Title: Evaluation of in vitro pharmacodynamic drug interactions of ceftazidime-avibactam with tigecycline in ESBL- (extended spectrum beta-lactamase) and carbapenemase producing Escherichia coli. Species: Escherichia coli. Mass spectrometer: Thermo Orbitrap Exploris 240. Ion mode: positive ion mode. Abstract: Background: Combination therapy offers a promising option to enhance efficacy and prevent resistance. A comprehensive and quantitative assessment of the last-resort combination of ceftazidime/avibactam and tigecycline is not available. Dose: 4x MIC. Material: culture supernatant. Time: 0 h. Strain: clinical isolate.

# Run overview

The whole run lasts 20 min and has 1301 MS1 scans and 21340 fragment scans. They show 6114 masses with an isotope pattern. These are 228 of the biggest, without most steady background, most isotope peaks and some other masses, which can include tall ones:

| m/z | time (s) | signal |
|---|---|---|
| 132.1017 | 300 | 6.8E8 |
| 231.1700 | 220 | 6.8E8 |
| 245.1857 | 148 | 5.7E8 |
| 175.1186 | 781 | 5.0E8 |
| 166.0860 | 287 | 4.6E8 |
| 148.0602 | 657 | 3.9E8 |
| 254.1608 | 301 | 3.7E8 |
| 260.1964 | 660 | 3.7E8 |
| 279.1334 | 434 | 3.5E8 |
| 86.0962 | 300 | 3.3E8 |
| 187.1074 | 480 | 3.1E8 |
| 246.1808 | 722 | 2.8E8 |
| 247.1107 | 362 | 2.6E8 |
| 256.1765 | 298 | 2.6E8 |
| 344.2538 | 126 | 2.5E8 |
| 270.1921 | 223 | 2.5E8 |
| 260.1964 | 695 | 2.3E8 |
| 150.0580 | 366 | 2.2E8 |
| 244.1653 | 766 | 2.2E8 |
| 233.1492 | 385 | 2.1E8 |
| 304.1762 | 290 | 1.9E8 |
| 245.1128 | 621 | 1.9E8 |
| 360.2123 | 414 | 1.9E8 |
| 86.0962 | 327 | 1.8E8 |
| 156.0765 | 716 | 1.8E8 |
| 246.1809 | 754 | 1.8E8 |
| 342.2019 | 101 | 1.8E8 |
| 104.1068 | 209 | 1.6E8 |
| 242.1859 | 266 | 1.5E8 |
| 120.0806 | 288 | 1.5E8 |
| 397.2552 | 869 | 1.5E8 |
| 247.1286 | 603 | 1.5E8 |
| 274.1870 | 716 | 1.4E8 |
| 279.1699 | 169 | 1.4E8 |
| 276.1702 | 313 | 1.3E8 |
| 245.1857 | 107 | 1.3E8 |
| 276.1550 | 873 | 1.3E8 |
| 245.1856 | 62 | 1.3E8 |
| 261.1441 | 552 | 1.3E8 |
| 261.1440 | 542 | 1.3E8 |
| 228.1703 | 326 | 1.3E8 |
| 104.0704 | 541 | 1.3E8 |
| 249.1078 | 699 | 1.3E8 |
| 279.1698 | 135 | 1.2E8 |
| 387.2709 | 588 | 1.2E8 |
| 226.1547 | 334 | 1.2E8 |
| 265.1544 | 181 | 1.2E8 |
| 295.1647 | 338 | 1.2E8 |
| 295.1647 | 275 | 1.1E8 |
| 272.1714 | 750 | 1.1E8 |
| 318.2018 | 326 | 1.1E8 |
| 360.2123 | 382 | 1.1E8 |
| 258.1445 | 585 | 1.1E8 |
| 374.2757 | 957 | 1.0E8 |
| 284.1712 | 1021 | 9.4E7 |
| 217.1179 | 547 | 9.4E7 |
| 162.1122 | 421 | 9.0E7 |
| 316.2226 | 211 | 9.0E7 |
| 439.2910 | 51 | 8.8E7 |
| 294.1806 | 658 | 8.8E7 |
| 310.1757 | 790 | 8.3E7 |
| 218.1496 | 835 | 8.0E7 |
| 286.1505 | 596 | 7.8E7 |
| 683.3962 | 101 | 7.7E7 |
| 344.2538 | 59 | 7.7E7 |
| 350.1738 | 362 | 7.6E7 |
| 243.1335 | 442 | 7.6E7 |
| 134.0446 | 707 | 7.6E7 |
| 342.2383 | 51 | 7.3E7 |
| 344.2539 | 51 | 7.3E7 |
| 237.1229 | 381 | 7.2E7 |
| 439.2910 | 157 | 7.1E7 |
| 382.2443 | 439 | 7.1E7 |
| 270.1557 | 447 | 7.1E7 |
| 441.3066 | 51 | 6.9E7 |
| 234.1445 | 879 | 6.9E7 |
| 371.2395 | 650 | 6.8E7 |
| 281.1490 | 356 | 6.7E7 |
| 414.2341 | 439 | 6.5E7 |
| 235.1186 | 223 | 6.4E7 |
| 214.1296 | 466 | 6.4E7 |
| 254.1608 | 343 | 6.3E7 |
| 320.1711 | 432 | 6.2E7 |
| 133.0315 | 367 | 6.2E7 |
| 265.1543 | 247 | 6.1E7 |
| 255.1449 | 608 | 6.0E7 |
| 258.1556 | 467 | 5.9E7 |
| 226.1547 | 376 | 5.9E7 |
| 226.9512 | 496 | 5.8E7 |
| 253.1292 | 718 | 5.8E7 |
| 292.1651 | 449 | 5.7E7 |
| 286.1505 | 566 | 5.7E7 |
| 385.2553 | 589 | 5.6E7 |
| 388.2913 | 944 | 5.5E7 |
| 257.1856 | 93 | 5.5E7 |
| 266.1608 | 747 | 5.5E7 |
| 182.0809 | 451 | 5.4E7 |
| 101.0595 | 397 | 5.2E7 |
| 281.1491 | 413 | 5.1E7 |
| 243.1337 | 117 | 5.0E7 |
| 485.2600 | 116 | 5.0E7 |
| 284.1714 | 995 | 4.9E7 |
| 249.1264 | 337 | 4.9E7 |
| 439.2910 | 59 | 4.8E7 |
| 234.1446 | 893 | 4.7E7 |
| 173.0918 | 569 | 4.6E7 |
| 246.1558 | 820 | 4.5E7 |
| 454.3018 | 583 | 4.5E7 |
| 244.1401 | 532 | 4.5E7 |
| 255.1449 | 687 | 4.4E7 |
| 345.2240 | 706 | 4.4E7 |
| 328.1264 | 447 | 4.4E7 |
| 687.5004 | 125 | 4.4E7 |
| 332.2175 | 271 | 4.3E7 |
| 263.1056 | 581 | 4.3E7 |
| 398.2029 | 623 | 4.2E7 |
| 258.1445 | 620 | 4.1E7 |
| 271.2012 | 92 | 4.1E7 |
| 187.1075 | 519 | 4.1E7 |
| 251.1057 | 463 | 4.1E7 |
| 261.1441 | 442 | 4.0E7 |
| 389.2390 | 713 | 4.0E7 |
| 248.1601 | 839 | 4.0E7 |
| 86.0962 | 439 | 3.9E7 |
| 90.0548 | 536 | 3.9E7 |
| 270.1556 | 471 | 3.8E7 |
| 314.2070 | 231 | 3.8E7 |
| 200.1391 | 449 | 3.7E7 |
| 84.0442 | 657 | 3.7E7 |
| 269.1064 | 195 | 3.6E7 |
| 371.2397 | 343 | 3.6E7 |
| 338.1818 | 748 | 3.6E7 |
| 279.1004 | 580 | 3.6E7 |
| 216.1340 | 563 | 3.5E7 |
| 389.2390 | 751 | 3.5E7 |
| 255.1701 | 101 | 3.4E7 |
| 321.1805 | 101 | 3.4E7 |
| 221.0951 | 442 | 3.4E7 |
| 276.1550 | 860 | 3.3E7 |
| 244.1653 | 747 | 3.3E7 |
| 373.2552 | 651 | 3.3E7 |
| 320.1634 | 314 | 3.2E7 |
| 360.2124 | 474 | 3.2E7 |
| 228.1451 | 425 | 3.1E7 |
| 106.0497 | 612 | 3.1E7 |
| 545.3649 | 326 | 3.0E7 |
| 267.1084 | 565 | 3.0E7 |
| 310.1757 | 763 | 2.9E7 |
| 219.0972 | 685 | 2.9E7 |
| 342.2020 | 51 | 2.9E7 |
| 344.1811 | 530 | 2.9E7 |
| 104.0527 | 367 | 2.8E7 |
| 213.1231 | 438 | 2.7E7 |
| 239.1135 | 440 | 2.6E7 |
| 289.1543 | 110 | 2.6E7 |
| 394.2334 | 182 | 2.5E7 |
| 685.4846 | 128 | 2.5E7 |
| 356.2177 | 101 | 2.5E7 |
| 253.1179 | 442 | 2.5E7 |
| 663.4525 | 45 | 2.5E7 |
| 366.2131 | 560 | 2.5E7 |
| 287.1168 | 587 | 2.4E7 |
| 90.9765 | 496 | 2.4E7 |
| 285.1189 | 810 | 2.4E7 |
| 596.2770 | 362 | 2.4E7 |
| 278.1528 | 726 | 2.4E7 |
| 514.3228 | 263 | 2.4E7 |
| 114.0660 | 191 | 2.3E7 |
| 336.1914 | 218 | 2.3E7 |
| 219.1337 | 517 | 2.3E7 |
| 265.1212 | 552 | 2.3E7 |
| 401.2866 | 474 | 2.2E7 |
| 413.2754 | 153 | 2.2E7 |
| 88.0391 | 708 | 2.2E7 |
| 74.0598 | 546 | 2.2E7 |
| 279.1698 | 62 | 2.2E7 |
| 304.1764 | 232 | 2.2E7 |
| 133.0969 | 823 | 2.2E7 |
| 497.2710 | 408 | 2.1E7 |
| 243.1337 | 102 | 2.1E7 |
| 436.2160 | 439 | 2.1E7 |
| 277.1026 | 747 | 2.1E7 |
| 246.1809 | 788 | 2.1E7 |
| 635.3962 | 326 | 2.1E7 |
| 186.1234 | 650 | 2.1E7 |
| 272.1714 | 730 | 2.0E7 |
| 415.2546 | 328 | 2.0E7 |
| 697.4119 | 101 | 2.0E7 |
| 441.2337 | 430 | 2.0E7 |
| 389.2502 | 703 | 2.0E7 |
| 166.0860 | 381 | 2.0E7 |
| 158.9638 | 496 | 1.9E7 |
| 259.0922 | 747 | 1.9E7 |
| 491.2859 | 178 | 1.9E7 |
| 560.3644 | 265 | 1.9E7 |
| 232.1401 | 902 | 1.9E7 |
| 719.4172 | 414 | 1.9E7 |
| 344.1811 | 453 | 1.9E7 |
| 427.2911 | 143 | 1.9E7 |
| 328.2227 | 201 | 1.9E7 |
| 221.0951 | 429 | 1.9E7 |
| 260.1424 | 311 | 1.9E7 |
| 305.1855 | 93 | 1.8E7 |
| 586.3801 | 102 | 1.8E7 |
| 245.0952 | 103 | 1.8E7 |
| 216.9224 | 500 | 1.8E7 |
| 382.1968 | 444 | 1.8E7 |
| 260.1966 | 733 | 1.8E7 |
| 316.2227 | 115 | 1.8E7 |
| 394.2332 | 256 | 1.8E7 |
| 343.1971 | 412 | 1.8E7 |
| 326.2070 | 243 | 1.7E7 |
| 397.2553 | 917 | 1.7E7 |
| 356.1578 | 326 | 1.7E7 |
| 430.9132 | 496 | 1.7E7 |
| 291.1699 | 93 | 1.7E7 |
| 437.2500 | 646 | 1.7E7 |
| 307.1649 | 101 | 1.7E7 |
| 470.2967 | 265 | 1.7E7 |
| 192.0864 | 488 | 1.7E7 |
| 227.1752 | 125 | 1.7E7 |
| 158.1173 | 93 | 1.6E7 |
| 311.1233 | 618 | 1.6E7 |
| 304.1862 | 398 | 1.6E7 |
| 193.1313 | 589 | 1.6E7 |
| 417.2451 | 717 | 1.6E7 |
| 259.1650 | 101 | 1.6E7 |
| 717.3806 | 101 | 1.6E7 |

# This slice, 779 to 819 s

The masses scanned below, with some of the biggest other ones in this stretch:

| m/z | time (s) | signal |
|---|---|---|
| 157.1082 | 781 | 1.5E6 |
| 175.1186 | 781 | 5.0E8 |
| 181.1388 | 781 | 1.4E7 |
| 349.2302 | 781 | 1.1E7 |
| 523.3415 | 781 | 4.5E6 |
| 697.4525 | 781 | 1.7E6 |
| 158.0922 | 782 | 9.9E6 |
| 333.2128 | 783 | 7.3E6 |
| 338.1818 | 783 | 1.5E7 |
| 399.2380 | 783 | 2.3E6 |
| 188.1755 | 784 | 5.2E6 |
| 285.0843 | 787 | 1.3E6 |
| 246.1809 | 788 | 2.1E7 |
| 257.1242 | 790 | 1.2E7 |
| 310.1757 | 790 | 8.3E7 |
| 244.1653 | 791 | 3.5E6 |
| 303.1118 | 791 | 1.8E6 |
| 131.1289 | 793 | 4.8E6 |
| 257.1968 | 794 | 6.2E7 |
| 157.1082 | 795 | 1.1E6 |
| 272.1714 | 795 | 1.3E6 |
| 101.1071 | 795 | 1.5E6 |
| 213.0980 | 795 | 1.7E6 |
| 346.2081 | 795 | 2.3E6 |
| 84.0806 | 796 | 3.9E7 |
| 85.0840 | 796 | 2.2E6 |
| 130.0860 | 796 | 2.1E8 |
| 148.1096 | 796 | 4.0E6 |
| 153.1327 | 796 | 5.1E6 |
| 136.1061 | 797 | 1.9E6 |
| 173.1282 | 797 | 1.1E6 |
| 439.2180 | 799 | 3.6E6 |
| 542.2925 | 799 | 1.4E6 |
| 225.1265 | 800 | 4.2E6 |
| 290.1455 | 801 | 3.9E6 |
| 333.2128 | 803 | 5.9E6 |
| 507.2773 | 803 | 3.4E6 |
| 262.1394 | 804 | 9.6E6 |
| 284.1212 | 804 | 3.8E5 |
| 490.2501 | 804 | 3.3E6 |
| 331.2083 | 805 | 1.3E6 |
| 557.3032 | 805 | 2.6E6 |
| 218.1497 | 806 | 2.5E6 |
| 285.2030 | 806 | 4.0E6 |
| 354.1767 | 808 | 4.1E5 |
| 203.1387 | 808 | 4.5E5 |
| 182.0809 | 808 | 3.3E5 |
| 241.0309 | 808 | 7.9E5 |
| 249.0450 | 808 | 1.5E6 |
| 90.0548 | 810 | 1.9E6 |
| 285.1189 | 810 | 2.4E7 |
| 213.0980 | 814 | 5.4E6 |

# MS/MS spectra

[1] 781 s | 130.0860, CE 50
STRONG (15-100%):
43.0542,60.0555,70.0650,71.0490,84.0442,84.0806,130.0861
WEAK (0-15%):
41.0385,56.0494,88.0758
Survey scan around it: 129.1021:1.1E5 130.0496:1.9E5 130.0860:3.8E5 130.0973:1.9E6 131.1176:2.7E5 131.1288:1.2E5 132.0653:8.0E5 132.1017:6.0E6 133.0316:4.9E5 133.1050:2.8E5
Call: C6H12NO2+; most likely C6H11NO2 as [M+H]+. No structure assigned. The spectrum may be mixed.
Annotated peaks: 41.0385 C3H5+ (C3H7NO2 lost); 43.0542 C3H7+ (C3H5NO2 lost); 70.0650 C4H8N+ (C2H4O2 lost); 71.0490 C4H7O+ (C2H5NO lost); 84.0442 C4H6NO+ (C2H6O lost); 84.0806 C5H10N+ (CH2O2 lost); 88.0758 C4H10NO+ (C2H2O lost); 130.0861 C6H12NO2+ (precursor)
Possible structures for C6H11NO2 [M+H]+ (probability): 4-Acetamidobutanal, CC(=O)NCCCC=O (0.27); Pipecolic acid, O=C(O)C1CCCCN1 (0.04); other (0.69)

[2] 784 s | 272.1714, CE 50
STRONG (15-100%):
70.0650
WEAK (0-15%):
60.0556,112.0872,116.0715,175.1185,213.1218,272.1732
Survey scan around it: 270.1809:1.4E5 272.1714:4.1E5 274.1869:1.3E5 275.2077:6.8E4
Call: C11H22N5O3+; most likely C11H21N5O3 as [M+H]+. No structure assigned. Class: Carboxylic acids and derivatives.
Annotated peaks: 70.0650 C4H8N+; 112.0872 C5H10N3+ (C6H12N2O3 lost); 116.0715 C5H10NO2+ (C6H12N4O lost); 175.1185 C6H15N4O2+ (C5H7NO lost); 272.1732 C11H22N5O3+ (precursor)
Possible structures for C11H21N5O3 [M+H]+ (probability): NC(N)=NCCCC(N)C(=O)N1CCCC1C(=O)O (0.40); Prolylarginine, N=C(N)NCCCC(NC(=O)C1CCCN1)C(=O)O (0.07); other (0.53)

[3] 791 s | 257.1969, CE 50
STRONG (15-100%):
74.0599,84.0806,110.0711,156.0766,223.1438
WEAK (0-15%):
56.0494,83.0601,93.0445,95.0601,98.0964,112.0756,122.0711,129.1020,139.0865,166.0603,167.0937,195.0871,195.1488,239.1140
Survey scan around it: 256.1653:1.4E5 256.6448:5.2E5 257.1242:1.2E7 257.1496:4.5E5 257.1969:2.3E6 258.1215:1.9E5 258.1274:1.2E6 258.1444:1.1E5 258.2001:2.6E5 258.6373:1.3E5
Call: Best ion formula, uncertain: C12H25N4O2+. The spectrum may be mixed.
Annotated peaks: 56.0494 C3H6N+; 74.0599 C3H8NO+ (C9H17N3O lost); 83.0601 C4H7N2+ (C8H18N2O2 lost); 84.0806 C5H10N+ (C7H15N3O2 lost); 95.0601 C5H7N2+ (C7H18N2O2 lost); 98.0964 C6H12N+ (C6H13N3O2 lost); 110.0711 C5H8N3+ (C7H17NO2 lost); 122.0711 C6H8N3+; 139.0865 C7H11N2O+ (C5H14N2O lost); 156.0766 C6H10N3O2+ (C6H15N lost)

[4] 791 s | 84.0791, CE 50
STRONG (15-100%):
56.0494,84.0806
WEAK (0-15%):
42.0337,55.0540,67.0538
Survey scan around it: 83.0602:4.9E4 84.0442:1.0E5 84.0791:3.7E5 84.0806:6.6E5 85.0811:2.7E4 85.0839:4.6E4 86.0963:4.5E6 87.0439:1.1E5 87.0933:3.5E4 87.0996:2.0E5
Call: C5H10N+; most likely C5H9N as [M+H]+. No structure assigned.
Annotated peaks: 42.0337 C2H4N+ (C3H6 lost); 55.0540 C4H7+ (CH3N lost); 56.0494 C3H6N+ (C2H4 lost); 67.0538 C5H7+ (NH3 lost); 84.0806 C5H10N+ (precursor)
Possible structures for C5H9N [M+H]+ (probability): Pentanenitrile, CCCCC#N (0.11); 2-ethyl-3-methyl-2H-azirine, CCC1N=C1C (0.05); 2-Methylbutyronitrile, CCC(C)C#N (0.05); other (0.79)

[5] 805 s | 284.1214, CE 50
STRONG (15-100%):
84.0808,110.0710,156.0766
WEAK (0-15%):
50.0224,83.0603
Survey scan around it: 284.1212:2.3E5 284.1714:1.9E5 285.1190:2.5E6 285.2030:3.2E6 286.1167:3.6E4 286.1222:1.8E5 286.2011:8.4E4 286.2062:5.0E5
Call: C10H19N3NaO5+; most likely C10H19N3O5 as [M+Na]+. No structure assigned. This ion alone may not settle the call.
Annotated peaks: 83.0603 C4H7N2+; 84.0808 C5H10N+; 110.0710 C5H8N3+ (C5H11NaO5 lost); 156.0766 C6H10N3O2+ (C4H9NaO3 lost)

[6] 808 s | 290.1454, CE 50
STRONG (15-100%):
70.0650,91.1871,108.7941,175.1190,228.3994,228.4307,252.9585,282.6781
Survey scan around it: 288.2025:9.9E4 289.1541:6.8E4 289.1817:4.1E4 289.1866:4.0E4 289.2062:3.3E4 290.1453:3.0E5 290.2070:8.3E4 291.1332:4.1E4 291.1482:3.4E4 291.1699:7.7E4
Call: Best ion formula, uncertain: C10H20N5O5+. Some main peaks are unassigned, so the spectrum may be mixed.

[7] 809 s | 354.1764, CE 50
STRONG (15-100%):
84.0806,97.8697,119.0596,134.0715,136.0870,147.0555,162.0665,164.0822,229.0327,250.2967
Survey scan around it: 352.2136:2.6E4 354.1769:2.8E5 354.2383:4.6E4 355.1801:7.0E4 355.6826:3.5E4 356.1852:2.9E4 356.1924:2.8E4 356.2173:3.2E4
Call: C15H24N5O5+; most likely C15H23N5O5 as [M+H]+. No structure assigned.
Annotated peaks: 84.0806 C5H10N+; 119.0596 C7H7N2+; 134.0715 C7H8N3+; 136.0870 C7H10N3+; 147.0555 C8H7N2O+; 162.0665 C8H8N3O+ (C7H16N2O4 lost); 164.0822 C8H10N3O+ (C7H14N2O4 lost)

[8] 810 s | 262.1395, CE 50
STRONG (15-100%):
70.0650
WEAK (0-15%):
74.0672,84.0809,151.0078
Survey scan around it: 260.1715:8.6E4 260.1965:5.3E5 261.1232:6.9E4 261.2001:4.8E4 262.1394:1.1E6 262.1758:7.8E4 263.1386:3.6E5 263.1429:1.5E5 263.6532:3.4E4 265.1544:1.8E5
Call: Comes out with scan 5, and the two masses fit one molecule, C10H19N3O5, as [M+Na]+ there and [M+H]+ here. The ion is then C10H20N3O5+.
Annotated peaks: 70.0650 C4H8N+ (C6H12N2O5 lost); 84.0809 C5H10N+ (C5H10N2O5 lost)

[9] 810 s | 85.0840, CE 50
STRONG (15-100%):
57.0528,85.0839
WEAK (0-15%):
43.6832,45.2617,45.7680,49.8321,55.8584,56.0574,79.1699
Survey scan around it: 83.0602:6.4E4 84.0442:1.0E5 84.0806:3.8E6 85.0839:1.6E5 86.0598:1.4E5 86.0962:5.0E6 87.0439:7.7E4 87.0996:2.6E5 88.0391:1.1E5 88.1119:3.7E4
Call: Composition C5H10N+; not identified further. The selected precursor is its M+1 isotope peak.

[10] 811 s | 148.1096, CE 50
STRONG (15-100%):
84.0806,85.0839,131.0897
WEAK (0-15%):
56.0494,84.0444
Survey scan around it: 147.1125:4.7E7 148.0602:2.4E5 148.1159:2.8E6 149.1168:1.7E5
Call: Fragments with one fitting formula: 84.0806 C5H10N+, 56.0494 C3H6N+. Possible markers: 84.0806 (lysine or pipecolate immonium). No confident formula. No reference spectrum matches. The spectrum may be mixed.

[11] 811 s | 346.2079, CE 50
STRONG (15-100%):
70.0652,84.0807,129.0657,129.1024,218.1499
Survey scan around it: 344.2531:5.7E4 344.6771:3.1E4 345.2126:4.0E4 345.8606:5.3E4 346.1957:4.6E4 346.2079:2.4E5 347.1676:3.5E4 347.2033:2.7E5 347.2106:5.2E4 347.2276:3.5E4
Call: Best ion formula, uncertain: C14H28N5O5+.
Annotated peaks: 70.0652 C4H8N+; 84.0807 C5H10N+; 129.0657 C5H9N2O2+; 129.1024 C6H13N2O+; 218.1499 C9H20N3O3+ (C5H8N2O2 lost)
Possible structures for C14H27N5O5 [M+H]+ (probability): Gln-Lys-Ala, CC(NC(=O)C(CCCCN)NC(=O)C(N)CCC(N)=O)C(=O)O (0.28); Gln-Ala-Lys, CC(NC(=O)C(N)CCC(N)=O)C(=O)NC(CCCCN)C(=O)O (0.09); other (0.63)

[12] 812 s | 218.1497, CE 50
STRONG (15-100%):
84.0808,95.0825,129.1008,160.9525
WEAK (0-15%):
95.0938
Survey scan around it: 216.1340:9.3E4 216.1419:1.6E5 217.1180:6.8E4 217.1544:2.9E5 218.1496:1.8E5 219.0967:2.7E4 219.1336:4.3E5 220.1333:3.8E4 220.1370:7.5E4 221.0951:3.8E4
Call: Best ion formula, uncertain: C9H20N3O3+. Class: Carboxylic acids and derivatives.
Annotated peaks: 84.0808 C5H10N+ (C4H10N2O3 lost)

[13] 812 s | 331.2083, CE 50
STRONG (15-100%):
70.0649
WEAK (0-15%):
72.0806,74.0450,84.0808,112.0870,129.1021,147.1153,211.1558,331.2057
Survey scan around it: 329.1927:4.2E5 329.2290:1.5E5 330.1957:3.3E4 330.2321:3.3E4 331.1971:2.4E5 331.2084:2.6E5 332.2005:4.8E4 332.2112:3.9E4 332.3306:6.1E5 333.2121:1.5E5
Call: Tentatively Arg-Val-Gly, CC(C)C(NC(=O)C(N)CCCN=C(N)N)C(=O)NCC(=O)O or a related isomer (C13H26N6O4, [M+H]+).
Annotated peaks: 70.0649 C4H8N+; 72.0806 C4H10N+; 84.0808 C5H10N+; 112.0870 C5H10N3+; 129.1021 C6H13N2O+; 211.1558 C10H19N4O+ (C3H8N2O3 lost); 331.2057 C13H27N6O4+ (precursor)
Possible structures for C13H26N6O4 [M+H]+ (probability): Arg-Val-Gly, CC(C)C(NC(=O)C(N)CCCN=C(N)N)C(=O)NCC(=O)O (0.27); other (0.73)

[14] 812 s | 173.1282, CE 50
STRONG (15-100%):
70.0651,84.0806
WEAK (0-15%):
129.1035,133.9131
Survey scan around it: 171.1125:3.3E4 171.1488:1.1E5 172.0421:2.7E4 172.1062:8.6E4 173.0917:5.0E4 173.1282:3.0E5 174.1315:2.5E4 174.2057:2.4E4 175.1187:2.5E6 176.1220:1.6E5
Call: C8H17N2O2+; most likely C8H16N2O2 as [M+H]+. No structure assigned.
Annotated peaks: 70.0651 C4H8N+ (C4H9NO2 lost); 84.0806 C5H10N+ (C3H7NO2 lost)

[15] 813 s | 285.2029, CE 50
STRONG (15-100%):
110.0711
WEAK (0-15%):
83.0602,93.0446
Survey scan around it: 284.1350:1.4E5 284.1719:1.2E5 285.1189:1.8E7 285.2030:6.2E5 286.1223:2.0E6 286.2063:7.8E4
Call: Ranked ion formulas (unconfirmed): C12H25N6O2+ 0.59. If right, neutral C12H24N6O2, [M+H]+. If C12H25N6O2+: fragments: 110.0711 C5H8N3+, 93.0446 C5H5N2+, 83.0602 C4H7N2+. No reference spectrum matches. The spectrum may be mixed.

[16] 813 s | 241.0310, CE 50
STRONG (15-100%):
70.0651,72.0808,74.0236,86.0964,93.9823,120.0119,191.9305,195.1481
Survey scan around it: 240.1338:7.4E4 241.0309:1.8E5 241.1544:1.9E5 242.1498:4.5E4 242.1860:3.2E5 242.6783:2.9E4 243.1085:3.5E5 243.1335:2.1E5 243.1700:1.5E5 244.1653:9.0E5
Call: [M+H]+ of C6H12N2O4S2, probably Cystine, NC(CSSCC(N)C(=O)O)C(=O)O. The spectrum may be mixed.
Annotated peaks: 70.0651 C4H8N+ (C2H5NO4S2 lost); 72.0808 C4H10N+ (C2H3NO4S2 lost); 74.0236 C2H4NO2+ (C4H9NO2S2 lost); 86.0964 C5H12N+ (CHNO4S2 lost); 120.0119 C3H6NO2S+ (C3H7NO2S lost)
Possible structures for C6H12N2O4S2 [M+H]+ (probability): Cystine, NC(CSSCC(N)C(=O)O)C(=O)O (0.78); other (0.22)

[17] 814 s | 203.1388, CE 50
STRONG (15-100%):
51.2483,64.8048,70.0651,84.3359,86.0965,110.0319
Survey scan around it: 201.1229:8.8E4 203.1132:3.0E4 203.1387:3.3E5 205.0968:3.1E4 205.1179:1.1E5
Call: Composition C9H19N2O3+; not identified further. Some main peaks are unassigned, so the spectrum may be mixed.

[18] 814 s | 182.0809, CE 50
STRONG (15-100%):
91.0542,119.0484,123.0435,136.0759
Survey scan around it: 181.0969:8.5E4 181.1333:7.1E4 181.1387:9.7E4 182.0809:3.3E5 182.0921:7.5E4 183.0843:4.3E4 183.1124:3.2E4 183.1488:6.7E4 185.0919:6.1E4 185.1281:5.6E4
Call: Tentatively Tyrosine, NC(Cc1ccc(O)cc1)C(=O)O or a related isomer (C9H11NO3, [M+H]+).
Annotated peaks: 91.0542 C7H7+ (C2H5NO3 lost); 119.0484 C8H7O+ (CH5NO2 lost); 123.0435 C7H7O2+ (C2H5NO lost); 136.0759 C8H10NO+ (CH2O2 lost)
Possible structures for C9H11NO3 [M+H]+ (probability): Tyrosine, NC(Cc1ccc(O)cc1)C(=O)O (0.43); 3-Hydroxyphenylalanine, NC(Cc1cccc(O)c1)C(=O)O (0.05); o-Tyrosine, NC(Cc1ccccc1O)C(=O)O (0.04); other (0.48)

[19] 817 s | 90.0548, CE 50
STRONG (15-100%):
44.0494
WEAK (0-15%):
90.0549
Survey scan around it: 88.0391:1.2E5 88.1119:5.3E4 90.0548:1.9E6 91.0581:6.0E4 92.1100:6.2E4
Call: C3H8NO2+; most likely C3H7NO2 as [M+H]+. No structure assigned. A better scan would help confirm this.
Annotated peaks: 44.0494 C2H6N+ (CH2O2 lost); 90.0549 C3H8NO2+ (precursor)
Possible structures for C3H7NO2 [M+H]+ (probability): Alanine, CC(N)C(=O)O (0.31); Sarcosine, CNCC(=O)O (0.03); beta-Alanine, NCCC(=O)O (0.03); other (0.63)

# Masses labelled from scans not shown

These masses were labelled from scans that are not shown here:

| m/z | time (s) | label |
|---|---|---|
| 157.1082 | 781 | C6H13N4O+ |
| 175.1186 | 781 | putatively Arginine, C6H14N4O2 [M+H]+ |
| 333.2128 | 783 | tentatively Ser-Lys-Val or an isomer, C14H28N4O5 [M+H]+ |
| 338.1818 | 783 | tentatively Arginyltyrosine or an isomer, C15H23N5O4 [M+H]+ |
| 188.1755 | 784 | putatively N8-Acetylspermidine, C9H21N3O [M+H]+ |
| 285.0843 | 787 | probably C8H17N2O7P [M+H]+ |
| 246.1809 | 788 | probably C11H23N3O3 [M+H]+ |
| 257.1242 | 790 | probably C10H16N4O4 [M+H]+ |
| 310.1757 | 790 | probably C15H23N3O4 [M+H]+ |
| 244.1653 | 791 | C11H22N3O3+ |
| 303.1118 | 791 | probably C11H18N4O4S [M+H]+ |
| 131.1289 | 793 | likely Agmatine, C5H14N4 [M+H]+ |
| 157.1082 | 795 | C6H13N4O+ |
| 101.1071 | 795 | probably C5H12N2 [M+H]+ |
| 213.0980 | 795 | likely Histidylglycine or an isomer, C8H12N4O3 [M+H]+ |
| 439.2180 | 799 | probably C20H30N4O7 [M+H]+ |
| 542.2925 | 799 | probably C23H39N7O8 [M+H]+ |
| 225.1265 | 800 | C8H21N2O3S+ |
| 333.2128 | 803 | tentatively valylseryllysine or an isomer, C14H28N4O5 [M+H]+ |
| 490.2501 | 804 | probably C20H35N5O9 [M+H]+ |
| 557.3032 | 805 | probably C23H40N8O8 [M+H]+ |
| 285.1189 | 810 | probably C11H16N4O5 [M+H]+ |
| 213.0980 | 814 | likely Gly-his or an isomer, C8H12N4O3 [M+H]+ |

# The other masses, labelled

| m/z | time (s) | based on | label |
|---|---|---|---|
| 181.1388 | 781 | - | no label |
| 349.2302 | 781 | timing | probably [2M+H]+ of the molecule that gives 175.1186 (putatively Arginine) |
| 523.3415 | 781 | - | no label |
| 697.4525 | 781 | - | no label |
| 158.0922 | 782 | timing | probably [M+H-NH3]+ of the molecule that gives 175.1186 (putatively Arginine) |
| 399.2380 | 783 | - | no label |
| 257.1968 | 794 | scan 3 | tentatively C12H25N4O2+ (the spectrum may be mixed) |
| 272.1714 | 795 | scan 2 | probably C11H21N5O3 [M+H]+ |
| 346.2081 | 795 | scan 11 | tentatively C14H28N5O5+ |
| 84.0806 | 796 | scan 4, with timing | probably [M+H-NH3]+ of the molecule that gives 101.1071 (C5H12N2) |
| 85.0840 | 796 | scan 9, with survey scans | probably an isotope peak of 84.0806 |
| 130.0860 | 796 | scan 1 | probably C6H11NO2 [M+H]+ (the spectrum may be mixed) |
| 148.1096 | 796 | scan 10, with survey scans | probably an isotope peak of 147.1125 |
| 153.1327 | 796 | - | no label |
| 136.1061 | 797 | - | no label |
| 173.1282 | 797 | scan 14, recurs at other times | probably C8H16N2O2 [M+H]+ (perhaps background, or a peak's tail) |
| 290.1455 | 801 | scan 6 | tentatively C10H20N5O5+ (the spectrum may be mixed) |
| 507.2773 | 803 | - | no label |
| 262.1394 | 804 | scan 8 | probably C10H19N3O5 [M+H]+ |
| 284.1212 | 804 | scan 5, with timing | probably [M+Na]+ of the molecule that gives 262.1394 (C10H19N3O5) |
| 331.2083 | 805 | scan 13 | tentatively Arg-Val-Gly or an isomer, C13H26N6O4 [M+H]+ |
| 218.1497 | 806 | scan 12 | tentatively C9H20N3O3+ |
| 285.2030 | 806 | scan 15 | no label |
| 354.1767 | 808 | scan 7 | probably C15H23N5O5 [M+H]+ |
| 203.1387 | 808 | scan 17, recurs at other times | probably C9H19N2O3+ (the spectrum may be mixed) (perhaps background, or a peak's tail) |
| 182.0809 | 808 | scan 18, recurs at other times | tentatively Tyrosine or an isomer, C9H11NO3 [M+H]+ (perhaps background, or a peak's tail) |
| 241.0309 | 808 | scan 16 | likely Cystine, C6H12N2O4S2 [M+H]+ (the spectrum may be mixed) |
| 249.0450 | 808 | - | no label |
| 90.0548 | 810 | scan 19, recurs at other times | probably C3H7NO2 [M+H]+ (perhaps background, or a peak's tail) |

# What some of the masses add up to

- At 781 s, 3 masses probably come from one molecule, putatively Arginine (C6H14N4O2): 175.1186 [M+H]+, 349.2302 [2M+H]+ and 158.0922 [M+H-NH3]+.
- At 795 s, 2 masses probably come from one molecule, C5H12N2: 101.1071 [M+H]+ and 84.0806 [M+H-NH3]+.
- At 804 s, 2 masses probably come from one molecule, C10H19N3O5: 262.1394 [M+H]+ and 284.1212 [M+Na]+.